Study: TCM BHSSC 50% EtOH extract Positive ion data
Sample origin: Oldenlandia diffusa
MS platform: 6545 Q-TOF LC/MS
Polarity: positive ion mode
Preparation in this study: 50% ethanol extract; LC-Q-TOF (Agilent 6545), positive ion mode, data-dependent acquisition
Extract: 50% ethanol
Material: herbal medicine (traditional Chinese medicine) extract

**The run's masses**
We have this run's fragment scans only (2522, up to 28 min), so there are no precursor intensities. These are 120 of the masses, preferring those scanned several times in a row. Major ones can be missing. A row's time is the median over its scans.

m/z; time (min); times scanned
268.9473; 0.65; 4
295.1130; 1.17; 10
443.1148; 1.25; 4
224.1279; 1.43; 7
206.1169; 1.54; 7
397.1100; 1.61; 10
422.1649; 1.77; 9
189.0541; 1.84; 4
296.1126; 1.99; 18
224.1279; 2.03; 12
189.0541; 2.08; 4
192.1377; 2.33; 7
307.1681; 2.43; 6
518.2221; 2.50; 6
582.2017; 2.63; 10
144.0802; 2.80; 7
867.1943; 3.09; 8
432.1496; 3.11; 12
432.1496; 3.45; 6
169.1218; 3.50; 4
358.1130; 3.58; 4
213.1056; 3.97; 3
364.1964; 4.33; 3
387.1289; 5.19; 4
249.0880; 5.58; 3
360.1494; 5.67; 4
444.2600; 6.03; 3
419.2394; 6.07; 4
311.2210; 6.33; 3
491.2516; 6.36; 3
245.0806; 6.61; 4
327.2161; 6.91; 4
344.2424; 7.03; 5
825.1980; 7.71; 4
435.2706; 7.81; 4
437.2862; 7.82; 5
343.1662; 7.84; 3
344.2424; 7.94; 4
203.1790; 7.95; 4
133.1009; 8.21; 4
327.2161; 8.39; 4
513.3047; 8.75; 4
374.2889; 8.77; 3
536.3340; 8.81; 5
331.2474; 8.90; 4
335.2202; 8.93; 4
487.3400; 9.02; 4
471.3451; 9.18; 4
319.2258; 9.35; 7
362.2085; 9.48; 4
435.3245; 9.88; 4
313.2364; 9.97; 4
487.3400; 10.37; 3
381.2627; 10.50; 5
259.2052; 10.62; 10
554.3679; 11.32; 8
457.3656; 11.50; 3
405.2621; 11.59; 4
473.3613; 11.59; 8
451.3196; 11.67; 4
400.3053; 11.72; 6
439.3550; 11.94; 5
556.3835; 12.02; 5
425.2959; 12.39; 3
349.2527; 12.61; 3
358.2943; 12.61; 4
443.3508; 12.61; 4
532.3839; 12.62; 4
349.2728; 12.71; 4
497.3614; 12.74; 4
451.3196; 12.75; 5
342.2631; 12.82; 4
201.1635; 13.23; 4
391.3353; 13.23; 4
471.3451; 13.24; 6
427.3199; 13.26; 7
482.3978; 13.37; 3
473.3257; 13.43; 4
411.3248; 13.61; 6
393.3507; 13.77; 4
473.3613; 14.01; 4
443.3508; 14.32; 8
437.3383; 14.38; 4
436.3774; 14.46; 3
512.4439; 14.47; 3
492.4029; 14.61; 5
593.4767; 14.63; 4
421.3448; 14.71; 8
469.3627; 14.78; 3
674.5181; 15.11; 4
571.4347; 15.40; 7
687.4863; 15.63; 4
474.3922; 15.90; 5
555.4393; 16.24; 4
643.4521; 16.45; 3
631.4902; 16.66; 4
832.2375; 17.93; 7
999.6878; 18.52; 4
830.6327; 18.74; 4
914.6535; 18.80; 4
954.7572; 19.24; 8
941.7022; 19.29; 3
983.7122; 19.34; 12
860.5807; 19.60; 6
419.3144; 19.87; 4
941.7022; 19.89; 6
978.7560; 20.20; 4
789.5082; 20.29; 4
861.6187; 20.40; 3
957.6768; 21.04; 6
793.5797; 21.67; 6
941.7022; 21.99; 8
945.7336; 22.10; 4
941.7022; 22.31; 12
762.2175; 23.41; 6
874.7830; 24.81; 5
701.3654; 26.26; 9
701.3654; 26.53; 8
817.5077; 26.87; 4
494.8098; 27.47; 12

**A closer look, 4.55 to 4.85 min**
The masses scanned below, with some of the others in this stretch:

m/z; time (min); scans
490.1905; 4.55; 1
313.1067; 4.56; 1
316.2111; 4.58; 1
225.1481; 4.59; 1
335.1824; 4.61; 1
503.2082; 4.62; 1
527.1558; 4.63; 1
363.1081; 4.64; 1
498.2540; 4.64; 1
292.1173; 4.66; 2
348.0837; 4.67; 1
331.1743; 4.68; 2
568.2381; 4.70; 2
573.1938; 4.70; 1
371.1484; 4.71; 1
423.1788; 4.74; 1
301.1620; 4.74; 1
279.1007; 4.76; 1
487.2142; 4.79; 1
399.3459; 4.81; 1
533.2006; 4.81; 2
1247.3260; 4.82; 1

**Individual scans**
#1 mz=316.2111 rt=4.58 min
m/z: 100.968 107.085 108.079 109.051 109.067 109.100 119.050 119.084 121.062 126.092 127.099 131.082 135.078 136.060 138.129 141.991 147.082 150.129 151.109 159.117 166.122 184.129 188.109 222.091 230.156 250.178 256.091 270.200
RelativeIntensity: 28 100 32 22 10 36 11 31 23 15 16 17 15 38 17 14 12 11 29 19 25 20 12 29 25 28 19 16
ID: Best ion formula, uncertain: C16H30NO5+.
Peak assignments: 107.085 C8H11+; 108.079 C7H10N+; 109.100 C8H13+; 119.050 C8H7O+; 119.084 C9H11+; 126.092 C7H12NO+; 136.060 C4H10NO4+; 159.117 C12H15+; 166.122 C10H16NO+; 250.178 C15H24NO2+

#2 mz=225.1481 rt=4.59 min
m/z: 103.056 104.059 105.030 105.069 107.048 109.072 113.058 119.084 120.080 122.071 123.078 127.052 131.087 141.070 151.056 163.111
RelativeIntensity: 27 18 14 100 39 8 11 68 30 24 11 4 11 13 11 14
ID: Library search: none. Tentative formulas, best first: C13H21O3+, score 0.57. If C13H21O3+: peaks explained: 163.111 C11H15O+, 141.070 C11H9+, 127.052 C10H7+, 119.084 C9H11+, 113.058 C6H9O2+, 107.048 C7H7O+, 105.069 C8H9+.

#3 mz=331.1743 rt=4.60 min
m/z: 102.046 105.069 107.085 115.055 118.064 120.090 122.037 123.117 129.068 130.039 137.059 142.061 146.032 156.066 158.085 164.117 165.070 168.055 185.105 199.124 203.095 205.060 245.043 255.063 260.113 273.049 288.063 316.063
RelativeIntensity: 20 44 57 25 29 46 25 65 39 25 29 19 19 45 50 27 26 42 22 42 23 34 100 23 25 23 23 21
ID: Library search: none. Formula: undetermined. By mass alone: 123.117 C9H15+, 107.085 C8H11+, 105.069 C8H9+.

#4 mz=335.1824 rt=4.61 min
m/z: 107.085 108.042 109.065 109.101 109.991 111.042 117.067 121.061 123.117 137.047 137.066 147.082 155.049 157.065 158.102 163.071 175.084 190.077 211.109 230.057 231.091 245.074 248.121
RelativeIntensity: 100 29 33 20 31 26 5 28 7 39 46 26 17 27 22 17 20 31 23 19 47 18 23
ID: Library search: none. Formula: undetermined. By mass alone: 123.117 C9H15+, 109.101 C8H13+.

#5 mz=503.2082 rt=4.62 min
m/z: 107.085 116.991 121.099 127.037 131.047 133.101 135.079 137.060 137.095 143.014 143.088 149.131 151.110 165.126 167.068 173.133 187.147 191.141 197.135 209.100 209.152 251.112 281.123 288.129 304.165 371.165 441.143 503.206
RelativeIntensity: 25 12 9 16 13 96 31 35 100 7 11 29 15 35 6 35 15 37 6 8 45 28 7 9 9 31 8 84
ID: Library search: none. Tentative formulas, best first: C25H36NaO7S+, score 0.09. Mass differences fit C5H8O4 to 371.165.

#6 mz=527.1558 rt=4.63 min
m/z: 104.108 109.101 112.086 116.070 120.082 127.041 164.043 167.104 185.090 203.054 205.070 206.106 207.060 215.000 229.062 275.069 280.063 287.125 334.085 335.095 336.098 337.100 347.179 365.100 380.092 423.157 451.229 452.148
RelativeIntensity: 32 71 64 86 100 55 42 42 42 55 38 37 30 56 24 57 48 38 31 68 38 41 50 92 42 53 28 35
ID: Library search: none. Formula: undetermined. Mass differences fit C6H10O5 to 365.100. By mass alone: 116.070 C5H10NO2+, 109.101 C8H13+, 104.108 C5H14NO+. Commonly read as 104.108 (choline), though other structures fit.

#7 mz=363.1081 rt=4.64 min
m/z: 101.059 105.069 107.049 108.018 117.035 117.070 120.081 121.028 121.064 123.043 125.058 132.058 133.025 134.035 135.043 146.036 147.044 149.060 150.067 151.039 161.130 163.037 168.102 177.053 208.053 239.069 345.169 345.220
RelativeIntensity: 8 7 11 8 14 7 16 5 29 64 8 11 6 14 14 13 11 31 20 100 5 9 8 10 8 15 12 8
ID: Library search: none. Formula: undetermined. By mass alone: 120.081 C8H10N+, 117.070 C9H9+. Commonly read as 120.081 (phenylalanine immonium), though other structures fit.

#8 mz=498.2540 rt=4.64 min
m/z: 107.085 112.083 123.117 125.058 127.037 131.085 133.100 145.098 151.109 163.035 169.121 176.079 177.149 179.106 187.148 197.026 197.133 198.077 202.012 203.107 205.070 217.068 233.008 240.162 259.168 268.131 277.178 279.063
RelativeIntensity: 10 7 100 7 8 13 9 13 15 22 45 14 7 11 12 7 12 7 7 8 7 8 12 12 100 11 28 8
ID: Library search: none. Formula: undetermined. By mass alone: 131.085 C10H11+, 123.117 C9H15+.

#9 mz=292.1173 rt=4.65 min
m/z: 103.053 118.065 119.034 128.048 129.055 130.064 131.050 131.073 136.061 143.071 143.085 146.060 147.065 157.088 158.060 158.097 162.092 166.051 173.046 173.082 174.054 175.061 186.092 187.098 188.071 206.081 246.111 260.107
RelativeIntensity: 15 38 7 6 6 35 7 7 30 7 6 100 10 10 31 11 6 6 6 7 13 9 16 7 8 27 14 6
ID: C15H18NO5+; most likely C15H17NO5 as [M+H]+. No structure assigned.
Peak assignments: 103.053 C8H7+; 118.065 C8H8N+; 119.034 C4H7O4+; 128.048 C9H6N+; 129.055 C6H9O3+; 130.064 C9H8N+; 131.050 C9H7O+; 136.061 C4H10NO4+; 143.085 C11H11+; 146.060 C9H8NO+; 158.060 C10H8NO+; 158.097 C11H12N+; 162.092 C10H12NO+; 174.054 C10H8NO2+; 175.061 C7H11O5+; 186.092 C12H12NO+; 188.071 C11H10NO2+; 206.081 C11H12NO3+; 246.111 C14H16NO3+

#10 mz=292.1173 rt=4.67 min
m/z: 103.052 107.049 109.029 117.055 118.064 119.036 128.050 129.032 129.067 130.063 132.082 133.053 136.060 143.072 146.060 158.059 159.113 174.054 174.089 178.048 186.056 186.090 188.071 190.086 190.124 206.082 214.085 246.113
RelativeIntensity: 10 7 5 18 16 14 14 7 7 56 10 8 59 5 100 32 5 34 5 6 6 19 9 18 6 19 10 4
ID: C15H18NO5+; most likely C15H17NO5 as [M+H]+. No structure assigned.
Peak assignments: 107.049 C7H7O+; 109.029 C6H5O2+; 117.055 C5H9O3+; 118.064 C8H8N+; 128.050 C9H6N+; 129.032 C9H5O+; 130.063 C9H8N+; 132.082 C9H10N+; 136.060 C4H10NO4+; 146.060 C9H8NO+; 158.059 C10H8NO+; 174.054 C10H8NO2+; 178.048 C9H8NO3+; 186.090 C12H12NO+; 188.071 C11H10NO2+; 190.086 C11H12NO2+; 206.082 C11H12NO3+; 214.085 C13H12NO2+; 246.113 C14H16NO3+

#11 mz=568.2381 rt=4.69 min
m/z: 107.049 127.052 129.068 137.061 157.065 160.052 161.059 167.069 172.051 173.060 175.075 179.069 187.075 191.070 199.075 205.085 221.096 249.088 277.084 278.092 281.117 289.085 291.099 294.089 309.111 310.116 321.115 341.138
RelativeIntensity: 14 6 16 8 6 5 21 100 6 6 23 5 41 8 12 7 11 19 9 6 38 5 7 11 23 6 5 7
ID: C27H38NO12+; most likely C27H34O12 as [M+NH4]+. No structure assigned. Likely class: 2-arylbenzofuran flavonoids.
Peak assignments: 107.049 C7H7O+; 127.052 C10H7+; 129.068 C10H9+; 157.065 C11H9O+; 161.059 C10H9O2+; 167.069 C9H11O3+; 173.060 C11H9O2+; 175.075 C11H11O2+; 179.069 C10H11O3+; 187.075 C12H11O2+; 191.070 C11H11O3+; 199.075 C13H11O2+; 205.085 C12H13O3+; 221.096 C16H13O+; 249.088 C17H13O2+; 277.084 C18H13O3+; 281.117 C18H17O3+; 289.085 C19H13O3+; 291.099 C19H15O3+; 294.089 C21H12NO+; 309.111 C19H17O4+; 321.115 C13H21O9+; 341.138 C20H21O5+
Chance of each structure for C27H34O12 [M+NH4]+: COc1cc(C2Oc3c(OC)cc(C=CCOC4OC(CO)C(O)C(O)C4O)cc3C2CO)cc(OC)c1O (in silico) 0.13; Scorzonoside, COc1cc(C2Oc3c(OC)cc(C=CCO)cc3C2CO)cc(OC)c1OC1OC(CO)C(O)C(O)C1O 0.07; other 0.80

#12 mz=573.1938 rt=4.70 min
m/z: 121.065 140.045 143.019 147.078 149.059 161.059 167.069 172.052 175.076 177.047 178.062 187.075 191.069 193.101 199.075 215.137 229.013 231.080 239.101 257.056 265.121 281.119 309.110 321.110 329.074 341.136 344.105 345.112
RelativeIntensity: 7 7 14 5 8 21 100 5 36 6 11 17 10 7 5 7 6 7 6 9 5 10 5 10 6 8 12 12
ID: Elutes with scan 11, and the two masses fit one molecule, C27H34O12, as [M+NH4]+ there and [M+Na]+ here. That would make the ion C27H34NaO12+.
Peak assignments: 121.065 C8H9O+; 147.078 C8H12NaO+; 149.059 C9H9O2+; 161.059 C10H9O2+; 167.069 C9H11O3+; 175.076 C11H11O2+; 187.075 C12H11O2+; 191.069 C11H11O3+; 193.101 C15H13+; 199.075 C13H11O2+; 231.080 C17H11O+; 257.056 C16H10NaO2+; 345.112 C13H22NaO9+

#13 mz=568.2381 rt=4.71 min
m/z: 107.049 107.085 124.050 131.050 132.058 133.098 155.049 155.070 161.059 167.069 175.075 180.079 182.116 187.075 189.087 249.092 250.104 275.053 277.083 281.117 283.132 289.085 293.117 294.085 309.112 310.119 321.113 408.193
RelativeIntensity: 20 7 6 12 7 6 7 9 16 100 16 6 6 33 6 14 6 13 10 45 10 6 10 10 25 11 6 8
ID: C27H38NO12+; most likely C27H34O12 as [M+NH4]+. No structure assigned.
Peak assignments: 107.049 C7H7O+; 107.085 C8H11+; 155.049 C11H7O+; 155.070 C8H11O3+; 161.059 C10H9O2+; 167.069 C9H11O3+; 175.075 C11H11O2+; 180.079 C13H10N+; 182.116 C10H16NO2+; 187.075 C12H11O2+; 249.092 C17H13O2+; 275.053 C14H11O6+; 277.083 C18H13O3+; 281.117 C18H17O3+; 283.132 C18H19O3+; 289.085 C19H13O3+; 293.117 C19H17O3+; 309.112 C19H17O4+
Chance of each structure for C27H34O12 [M+NH4]+: COc1cc(C2Oc3c(OC)cc(C=CCOC4OC(CO)C(O)C(O)C4O)cc3C2CO)cc(OC)c1O (in silico) 0.12; Scorzonoside, COc1cc(C2Oc3c(OC)cc(C=CCO)cc3C2CO)cc(OC)c1OC1OC(CO)C(O)C(O)C1O 0.10; COc1cc(C2Oc3c(OC)cc(C=CCO)cc3C2COC2OC(CO)C(O)C(O)C2O)cc(OC)c1O 0.04; other 0.74

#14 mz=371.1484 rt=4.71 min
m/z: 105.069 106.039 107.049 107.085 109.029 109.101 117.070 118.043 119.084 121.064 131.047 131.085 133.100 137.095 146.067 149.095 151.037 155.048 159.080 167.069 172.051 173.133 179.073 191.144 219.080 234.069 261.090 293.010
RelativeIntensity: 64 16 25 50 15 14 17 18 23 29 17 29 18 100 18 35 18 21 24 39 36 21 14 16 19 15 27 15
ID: Best ion formula, uncertain: C21H23O6+. The call may need more than this one scan.
Peak assignments: 105.069 C8H9+; 107.049 C7H7O+; 107.085 C8H11+; 109.029 C6H5O2+; 109.101 C8H13+; 117.070 C9H9+; 119.084 C9H11+; 121.064 C8H9O+; 131.085 C10H11+; 137.095 C9H13O+; 149.095 C10H13O+; 151.037 C8H7O3+; 155.048 C11H7O+; 159.080 C11H11O+; 167.069 C9H11O3+; 173.133 C13H17+; 191.144 C13H19O+; 219.080 C16H11O+; 261.090 C18H13O2+
Chance of each structure for C21H24O7 [M+H-H2O]+: Simulanol, COc1cc(C2Oc3c(OC)cc(C=CCO)cc3C2CO)cc(OC)c1O 0.12; other 0.88

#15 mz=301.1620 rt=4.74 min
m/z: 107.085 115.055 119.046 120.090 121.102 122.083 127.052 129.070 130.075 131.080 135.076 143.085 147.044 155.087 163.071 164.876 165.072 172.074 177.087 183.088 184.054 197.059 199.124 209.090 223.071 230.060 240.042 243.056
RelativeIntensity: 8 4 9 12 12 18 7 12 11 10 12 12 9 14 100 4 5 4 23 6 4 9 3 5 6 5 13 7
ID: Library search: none. Tentative formulas, best first: C11H21N6O4+, score 0.12. By mass alone: 131.080 C5H11N2O2+, 129.070 C10H9+.

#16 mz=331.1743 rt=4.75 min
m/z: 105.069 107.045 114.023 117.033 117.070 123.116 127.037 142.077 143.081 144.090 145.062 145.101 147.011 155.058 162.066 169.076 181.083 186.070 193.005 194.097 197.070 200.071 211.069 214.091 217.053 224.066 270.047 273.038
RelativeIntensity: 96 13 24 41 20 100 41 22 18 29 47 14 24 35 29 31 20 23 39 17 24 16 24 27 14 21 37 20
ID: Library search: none. Formula: undetermined. By mass alone: 145.101 C11H13+, 123.116 C9H15+, 117.070 C9H9+, 105.069 C8H9+.

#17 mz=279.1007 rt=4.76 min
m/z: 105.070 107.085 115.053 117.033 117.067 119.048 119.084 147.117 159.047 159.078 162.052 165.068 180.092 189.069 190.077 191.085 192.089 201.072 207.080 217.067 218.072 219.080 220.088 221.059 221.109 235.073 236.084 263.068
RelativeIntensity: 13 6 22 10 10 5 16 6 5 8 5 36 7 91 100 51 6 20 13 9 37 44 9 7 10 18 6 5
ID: C18H15O3+; most likely C18H14O3 as [M+H]+. No structure assigned.
Peak assignments: 105.070 C8H9+; 115.053 C9H7+; 117.033 C8H5O+; 119.048 C8H7O+; 165.068 C13H9+; 189.069 C15H9+; 191.085 C15H11+; 207.080 C15H11O+; 219.080 C16H11O+; 221.059 C15H9O2+; 235.073 C16H11O2+; 263.068 C17H11O3+

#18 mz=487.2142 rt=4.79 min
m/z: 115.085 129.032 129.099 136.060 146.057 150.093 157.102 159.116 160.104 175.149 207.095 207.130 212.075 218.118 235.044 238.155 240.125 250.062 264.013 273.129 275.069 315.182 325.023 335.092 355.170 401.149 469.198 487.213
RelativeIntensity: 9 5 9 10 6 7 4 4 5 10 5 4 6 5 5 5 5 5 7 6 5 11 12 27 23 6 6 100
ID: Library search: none. Formula: undetermined. Mass differences fit C5H8O4 to 355.170. By mass alone: 115.085 C5H11N2O+.

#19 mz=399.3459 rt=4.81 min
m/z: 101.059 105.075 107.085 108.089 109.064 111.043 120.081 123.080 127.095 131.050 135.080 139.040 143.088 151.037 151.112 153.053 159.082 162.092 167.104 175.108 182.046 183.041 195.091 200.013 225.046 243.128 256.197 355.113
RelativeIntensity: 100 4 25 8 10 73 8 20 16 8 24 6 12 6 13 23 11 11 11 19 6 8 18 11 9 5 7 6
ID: Best ion formula, uncertain: C24H47O4+.
Peak assignments: 101.059 C5H9O2+; 107.085 C8H11+; 109.064 C7H9O+; 111.043 C6H7O2+; 123.080 C8H11O+; 135.080 C9H11O+; 151.112 C10H15O+
Chance of each structure for C24H46O4 [M+H]+: bis(7-methyloctyl) hexanedioate, CC(C)CCCCCCOC(=O)CCCCC(=O)OCCCCCCC(C)C 0.13; dinonyl hexanedioate, CCCCCCCCCOC(=O)CCCCC(=O)OCCCCCCCCC 0.04; 6-octadecoxy-6-oxohexanoic acid, CCCCCCCCCCCCCCCCCCOC(=O)CCCCC(=O)O 0.03; other 0.80

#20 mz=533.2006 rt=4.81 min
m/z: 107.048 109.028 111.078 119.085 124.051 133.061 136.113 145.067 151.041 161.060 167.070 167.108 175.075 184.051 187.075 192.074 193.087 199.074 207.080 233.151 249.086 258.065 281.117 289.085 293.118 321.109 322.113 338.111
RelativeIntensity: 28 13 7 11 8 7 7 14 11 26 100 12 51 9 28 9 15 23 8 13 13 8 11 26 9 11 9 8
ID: Best ion formula, uncertain: C27H33O11+.
Peak assignments: 107.048 C7H7O+; 109.028 C6H5O2+; 119.085 C9H11+; 161.060 C10H9O2+; 167.070 C9H11O3+; 175.075 C11H11O2+; 187.075 C12H11O2+; 193.087 C11H13O3+; 199.074 C13H11O2+; 207.080 C15H11O+; 233.151 C15H21O2+; 281.117 C18H17O3+; 289.085 C19H13O3+; 293.118 C19H17O3+; 321.109 C20H17O4+

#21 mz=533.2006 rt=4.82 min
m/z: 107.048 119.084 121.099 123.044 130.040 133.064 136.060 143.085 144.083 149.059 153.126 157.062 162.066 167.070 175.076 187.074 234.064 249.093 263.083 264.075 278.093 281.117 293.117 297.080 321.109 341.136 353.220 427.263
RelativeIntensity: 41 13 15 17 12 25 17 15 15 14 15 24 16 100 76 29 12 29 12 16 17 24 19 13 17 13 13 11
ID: Best ion formula, uncertain: C27H33O11+.
Peak assignments: 107.048 C7H7O+; 119.084 C9H11+; 123.044 C7H7O2+; 133.064 C9H9O+; 143.085 C11H11+; 149.059 C9H9O2+; 153.126 C10H17O+; 167.070 C9H11O3+; 175.076 C11H11O2+; 187.074 C12H11O2+; 263.083 C21H11+; 281.117 C18H17O3+; 293.117 C19H17O3+; 297.080 C10H17O10+; 321.109 C20H17O4+; 341.136 C20H21O5+

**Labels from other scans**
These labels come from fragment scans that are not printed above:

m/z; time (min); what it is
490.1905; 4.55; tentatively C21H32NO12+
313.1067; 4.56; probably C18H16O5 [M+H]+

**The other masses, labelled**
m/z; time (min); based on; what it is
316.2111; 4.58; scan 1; tentatively C16H30NO5+
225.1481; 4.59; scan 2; unlabelled
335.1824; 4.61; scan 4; unlabelled
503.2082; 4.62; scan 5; unlabelled
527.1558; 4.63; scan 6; unlabelled
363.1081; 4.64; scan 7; unlabelled
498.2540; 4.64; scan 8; unlabelled
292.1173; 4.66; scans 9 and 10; probably C15H17NO5 [M+H]+
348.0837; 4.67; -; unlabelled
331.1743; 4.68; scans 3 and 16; unlabelled
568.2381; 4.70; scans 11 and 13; probably C27H34O12 [M+NH4]+
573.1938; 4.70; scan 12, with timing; probably [M+Na]+ of the molecule that gives 568.2381 (C27H34O12)
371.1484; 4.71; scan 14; tentatively C21H23O6+
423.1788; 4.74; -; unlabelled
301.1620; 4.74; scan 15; unlabelled
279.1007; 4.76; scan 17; probably C18H14O3 [M+H]+
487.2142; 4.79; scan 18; unlabelled
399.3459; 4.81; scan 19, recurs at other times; tentatively C24H47O4+ (perhaps background, or a peak's tail)
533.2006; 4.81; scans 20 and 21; tentatively C27H33O11+
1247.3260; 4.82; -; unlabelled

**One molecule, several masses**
- At 4.70 min, 2 masses probably come from one molecule, C27H34O12: 568.2381 [M+NH4]+ and 573.1938 [M+Na]+.